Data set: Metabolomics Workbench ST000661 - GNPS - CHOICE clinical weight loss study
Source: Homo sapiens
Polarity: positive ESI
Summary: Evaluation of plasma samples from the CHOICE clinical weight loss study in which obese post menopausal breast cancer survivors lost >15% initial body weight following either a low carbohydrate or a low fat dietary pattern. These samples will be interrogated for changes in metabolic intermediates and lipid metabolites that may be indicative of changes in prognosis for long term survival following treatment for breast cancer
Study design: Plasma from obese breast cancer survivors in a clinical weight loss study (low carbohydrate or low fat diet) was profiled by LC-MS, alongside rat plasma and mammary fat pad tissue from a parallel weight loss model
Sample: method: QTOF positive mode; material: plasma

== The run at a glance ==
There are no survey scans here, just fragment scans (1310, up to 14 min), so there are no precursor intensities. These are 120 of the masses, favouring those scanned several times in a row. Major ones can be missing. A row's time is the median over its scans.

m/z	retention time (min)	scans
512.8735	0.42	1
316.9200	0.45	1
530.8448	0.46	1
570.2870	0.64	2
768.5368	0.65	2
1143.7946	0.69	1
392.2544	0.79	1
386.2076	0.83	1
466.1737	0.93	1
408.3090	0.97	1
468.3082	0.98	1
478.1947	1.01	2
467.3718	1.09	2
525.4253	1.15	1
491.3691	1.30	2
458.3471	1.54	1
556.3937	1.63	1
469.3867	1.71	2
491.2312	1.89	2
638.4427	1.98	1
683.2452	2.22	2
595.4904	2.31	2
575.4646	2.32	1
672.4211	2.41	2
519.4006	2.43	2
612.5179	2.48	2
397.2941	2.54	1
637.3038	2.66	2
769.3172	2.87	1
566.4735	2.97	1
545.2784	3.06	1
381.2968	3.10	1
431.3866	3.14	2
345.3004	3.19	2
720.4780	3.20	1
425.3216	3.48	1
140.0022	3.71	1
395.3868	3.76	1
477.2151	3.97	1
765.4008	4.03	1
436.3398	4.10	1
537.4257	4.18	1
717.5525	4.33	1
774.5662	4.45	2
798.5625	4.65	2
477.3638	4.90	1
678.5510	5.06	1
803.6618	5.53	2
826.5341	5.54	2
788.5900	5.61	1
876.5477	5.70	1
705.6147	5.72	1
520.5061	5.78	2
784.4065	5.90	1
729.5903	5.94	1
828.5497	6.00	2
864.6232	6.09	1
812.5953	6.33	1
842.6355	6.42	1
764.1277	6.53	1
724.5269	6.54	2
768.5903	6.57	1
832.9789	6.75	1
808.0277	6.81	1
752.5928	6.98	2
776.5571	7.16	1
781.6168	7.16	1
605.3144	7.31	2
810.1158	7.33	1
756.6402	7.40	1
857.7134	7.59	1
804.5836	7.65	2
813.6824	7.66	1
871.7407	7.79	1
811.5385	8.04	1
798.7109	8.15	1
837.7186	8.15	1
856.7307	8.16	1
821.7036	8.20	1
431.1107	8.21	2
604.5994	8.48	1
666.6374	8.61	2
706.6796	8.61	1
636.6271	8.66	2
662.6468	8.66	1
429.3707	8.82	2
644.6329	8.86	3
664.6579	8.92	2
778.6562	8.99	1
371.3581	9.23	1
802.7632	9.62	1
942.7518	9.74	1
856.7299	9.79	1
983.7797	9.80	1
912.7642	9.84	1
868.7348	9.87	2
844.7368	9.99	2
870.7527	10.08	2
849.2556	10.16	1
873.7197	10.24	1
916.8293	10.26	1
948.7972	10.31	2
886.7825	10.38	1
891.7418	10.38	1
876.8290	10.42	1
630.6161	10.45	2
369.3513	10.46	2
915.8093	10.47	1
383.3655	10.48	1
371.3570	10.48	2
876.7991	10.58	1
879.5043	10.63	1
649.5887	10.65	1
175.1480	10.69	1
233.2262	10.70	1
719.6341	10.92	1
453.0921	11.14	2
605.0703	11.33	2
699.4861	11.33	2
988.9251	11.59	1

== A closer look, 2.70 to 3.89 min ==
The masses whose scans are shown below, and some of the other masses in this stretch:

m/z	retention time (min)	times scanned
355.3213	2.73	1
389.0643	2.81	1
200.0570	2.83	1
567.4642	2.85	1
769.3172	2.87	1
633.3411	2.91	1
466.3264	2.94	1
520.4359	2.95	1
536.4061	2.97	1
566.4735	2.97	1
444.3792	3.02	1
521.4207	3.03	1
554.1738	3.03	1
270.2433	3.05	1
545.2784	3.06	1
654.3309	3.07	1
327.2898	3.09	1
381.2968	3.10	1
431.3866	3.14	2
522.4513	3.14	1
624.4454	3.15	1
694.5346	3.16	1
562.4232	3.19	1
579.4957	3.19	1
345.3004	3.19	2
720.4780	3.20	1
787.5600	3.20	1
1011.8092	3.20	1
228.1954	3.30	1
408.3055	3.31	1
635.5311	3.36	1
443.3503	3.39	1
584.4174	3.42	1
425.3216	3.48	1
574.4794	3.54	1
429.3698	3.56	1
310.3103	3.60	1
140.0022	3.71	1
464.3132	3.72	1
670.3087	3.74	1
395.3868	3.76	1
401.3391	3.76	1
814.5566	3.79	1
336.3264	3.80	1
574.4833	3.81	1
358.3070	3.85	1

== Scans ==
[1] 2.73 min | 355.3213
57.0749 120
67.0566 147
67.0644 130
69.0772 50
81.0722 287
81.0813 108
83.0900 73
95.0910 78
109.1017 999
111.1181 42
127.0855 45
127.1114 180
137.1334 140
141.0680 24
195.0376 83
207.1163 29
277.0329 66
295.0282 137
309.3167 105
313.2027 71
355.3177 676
Formula candidates: C22H43O3+ 0.44. Losses from the precursor: CH2O2 to 309.3167. Fragments with one fitting formula: 137.1334 C10H17+, 109.1017 C8H13+.

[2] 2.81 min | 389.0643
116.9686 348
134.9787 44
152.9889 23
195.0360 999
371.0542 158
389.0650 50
The ion at 195.0360 would be the monomer if this is a proton-bound dimer. Losses from the precursor: H2O to 371.0542.

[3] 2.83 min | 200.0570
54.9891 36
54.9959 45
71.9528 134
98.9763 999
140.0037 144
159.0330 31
Likely calcium adduct ion: CaC5H15NO3Na+. Estimated probability 0.61.

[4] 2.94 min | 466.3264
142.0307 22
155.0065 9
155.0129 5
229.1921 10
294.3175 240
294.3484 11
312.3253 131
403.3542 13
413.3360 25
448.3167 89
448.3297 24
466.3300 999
The ion is C23H49NO6P+. A better scan would help confirm this. Estimated probability 0.94.
Assigned peaks: 294.3175: C20H40N+; 312.3253: C20H42NO+; 466.3300: C23H49NO6P+ precursor

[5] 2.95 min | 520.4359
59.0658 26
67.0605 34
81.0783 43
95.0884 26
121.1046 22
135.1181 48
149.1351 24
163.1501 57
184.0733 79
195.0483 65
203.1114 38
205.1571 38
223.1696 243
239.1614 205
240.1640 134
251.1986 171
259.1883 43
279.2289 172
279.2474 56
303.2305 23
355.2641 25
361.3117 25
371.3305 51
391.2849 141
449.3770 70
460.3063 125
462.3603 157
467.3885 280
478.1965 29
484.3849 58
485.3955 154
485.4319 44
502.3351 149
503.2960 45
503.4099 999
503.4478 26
Formula candidates: C32H58NO4+ 0.79. The first would be C32H54O4 as [M+NH4]+. Under C32H58NO4+: fragments: 503.4099 C32H55O4+, 467.3885 C32H51O2+, 462.3603 C28H48NO4+, 449.3770 C32H49O+, 391.2849 C24H39O4+, 371.3305 C26H43O+, 223.1696 C14H23O2+. Losses from the precursor: NH3 to 503.4099.

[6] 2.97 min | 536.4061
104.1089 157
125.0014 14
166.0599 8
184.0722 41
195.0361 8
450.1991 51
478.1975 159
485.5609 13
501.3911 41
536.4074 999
The ion is C28H59NO6P+.

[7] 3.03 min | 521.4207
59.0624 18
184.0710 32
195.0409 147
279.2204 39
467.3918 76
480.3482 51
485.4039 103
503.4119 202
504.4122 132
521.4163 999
Losses from the precursor: H2O to 503.4119, 3 H2O to 467.3918.

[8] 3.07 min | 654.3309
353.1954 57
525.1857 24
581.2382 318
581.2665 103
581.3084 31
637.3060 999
[M+NH4]+ of C33H50O8P2; best candidate, uncertain: CC(C)(C)c1ccc(OP2(=O)OCC3(CO2)COP(=O)(Oc2ccc(C(C)(C)C)cc2C(C)(C)C)OC3)c(C(C)(C)C)c1. Estimated probability 0.61.
Structure candidates for C33H50O8P2 [M+NH4]+, most likely first: CC(C)(C)c1ccc(OP2(=O)OCC3(CO2)COP(=O)(Oc2ccc(C(C)(C)C)cc2C(C)(C)C)OC3)c(C(C)(C)C)c1 (0.61); not listed (0.39)
Assigned peaks: 581.2665: C29H45NO7P2+•; 637.3060: C33H51O8P2+ (loss of NH3)

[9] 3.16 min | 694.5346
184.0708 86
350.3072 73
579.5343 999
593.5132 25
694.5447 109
Tentative composition C37H77NO8P+.

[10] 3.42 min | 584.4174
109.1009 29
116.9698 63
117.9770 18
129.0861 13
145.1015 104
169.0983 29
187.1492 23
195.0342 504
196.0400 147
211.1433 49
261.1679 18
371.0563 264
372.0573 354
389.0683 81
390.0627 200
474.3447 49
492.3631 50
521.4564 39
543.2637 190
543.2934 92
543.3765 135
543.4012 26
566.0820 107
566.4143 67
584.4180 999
Fragments with one fitting formula: 145.1015 C11H13+, 109.1009 C8H13+.

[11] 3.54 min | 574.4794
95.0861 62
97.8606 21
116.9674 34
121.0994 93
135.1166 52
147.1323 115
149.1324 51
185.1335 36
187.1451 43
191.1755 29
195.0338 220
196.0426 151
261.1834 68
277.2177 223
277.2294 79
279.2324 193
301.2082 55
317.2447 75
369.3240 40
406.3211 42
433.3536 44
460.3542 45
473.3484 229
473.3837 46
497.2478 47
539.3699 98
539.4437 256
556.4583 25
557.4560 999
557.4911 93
The ion is C36H64NO4+. A better scan would help confirm this. Estimated probability 0.96.
Assigned peaks: 95.0861: C7H11+; 135.1166: C10H15+; 149.1324: C11H17+; 277.2177: C18H29O2+; 279.2324: C18H31O2+; 557.4560: C36H61O4+ (loss of NH3)

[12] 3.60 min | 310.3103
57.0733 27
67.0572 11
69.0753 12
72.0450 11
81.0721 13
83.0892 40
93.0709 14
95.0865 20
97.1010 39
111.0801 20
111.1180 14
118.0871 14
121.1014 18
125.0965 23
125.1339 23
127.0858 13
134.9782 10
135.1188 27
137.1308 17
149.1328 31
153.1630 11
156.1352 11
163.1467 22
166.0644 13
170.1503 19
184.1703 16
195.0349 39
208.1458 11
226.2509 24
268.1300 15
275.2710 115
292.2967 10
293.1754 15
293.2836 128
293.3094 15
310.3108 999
The ion is C20H40NO+.

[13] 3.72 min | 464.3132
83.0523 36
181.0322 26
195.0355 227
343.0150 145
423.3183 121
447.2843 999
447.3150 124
Formula candidates: C31H40F2N+ 0.15.

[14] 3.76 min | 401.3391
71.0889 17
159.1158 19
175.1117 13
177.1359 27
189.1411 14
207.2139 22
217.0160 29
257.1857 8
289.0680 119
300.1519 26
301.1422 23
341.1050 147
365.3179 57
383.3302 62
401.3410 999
The ion is C27H45O2+. A better scan would help confirm this.

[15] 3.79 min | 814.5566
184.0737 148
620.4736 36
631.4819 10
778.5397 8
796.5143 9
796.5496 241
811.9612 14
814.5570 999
Likely formula C44H80NO10P ([M+H]+, ion C44H81NO10P+). Estimated probability 0.93.
Assigned peaks: 184.0737: C5H15NO4P+; 796.5496: C44H79NO9P+ (loss of H2O); 814.5570: C44H81NO10P+ precursor

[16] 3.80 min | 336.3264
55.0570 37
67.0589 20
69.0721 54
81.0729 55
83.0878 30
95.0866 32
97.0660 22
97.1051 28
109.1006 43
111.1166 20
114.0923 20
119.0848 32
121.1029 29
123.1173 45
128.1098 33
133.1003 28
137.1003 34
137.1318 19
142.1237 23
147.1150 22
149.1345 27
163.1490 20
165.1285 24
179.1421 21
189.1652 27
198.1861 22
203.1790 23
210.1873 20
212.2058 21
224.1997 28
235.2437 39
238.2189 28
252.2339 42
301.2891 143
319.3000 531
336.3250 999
Tentative composition C22H42NO+. Estimated probability 0.52.
Assigned peaks: 95.0866: C7H11+; 109.1006: C8H13+; 119.0848: C9H11+; 123.1173: C9H15+; 142.1237: C8H16NO+; 165.1285: C11H17O+; 198.1861: C12H24NO+; 301.2891: C22H37+ (loss of H2O + NH3); 319.3000: C22H39O+ (loss of NH3); 336.3250: C22H42NO+ precursor

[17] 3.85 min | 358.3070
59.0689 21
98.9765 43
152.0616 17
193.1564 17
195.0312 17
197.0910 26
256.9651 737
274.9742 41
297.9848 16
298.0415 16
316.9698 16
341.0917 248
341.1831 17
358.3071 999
Tentative composition C22H41NNaO+. This ion alone may not settle the call.

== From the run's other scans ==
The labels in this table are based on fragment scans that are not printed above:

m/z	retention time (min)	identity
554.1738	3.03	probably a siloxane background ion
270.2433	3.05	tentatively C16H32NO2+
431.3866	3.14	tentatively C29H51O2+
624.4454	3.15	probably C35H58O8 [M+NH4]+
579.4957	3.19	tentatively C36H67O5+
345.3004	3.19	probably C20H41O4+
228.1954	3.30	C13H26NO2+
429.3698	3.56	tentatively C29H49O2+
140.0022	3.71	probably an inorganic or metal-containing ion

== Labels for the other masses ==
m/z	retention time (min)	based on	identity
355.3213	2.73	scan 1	no label
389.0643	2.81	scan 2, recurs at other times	no label (perhaps background, or a peak's tail)
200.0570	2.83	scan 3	probably a calcium adduct ion
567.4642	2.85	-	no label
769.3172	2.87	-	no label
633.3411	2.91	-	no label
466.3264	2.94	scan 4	probably C23H49NO6P+
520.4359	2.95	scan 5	no label
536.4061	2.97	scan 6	probably C28H59NO6P+
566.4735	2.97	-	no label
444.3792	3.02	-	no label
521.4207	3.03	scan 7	no label
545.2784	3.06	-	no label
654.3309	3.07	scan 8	tentatively CC(C)(C)c1ccc(OP2(=O)OCC3(CO2)COP(=O)(Oc2ccc(C(C)(C)C)cc2C(C)(C)C)OC3)c(C(C)(C)C)c1, C33H50O8P2 [M+NH4]+, usually a lab contaminant
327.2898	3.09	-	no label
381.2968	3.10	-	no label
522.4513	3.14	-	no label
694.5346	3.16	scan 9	tentatively C37H77NO8P+
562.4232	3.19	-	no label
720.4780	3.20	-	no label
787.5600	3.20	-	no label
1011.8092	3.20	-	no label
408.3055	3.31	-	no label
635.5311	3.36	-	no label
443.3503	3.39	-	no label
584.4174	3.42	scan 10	no label
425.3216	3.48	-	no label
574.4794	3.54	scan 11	probably C36H64NO4+
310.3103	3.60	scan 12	probably C20H40NO+
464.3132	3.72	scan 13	no label
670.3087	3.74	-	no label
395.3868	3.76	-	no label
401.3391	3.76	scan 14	probably C27H45O2+
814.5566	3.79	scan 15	probably C44H80NO10P [M+H]+
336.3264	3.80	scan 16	tentatively C22H42NO+
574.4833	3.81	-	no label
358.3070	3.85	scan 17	tentatively C22H41NNaO+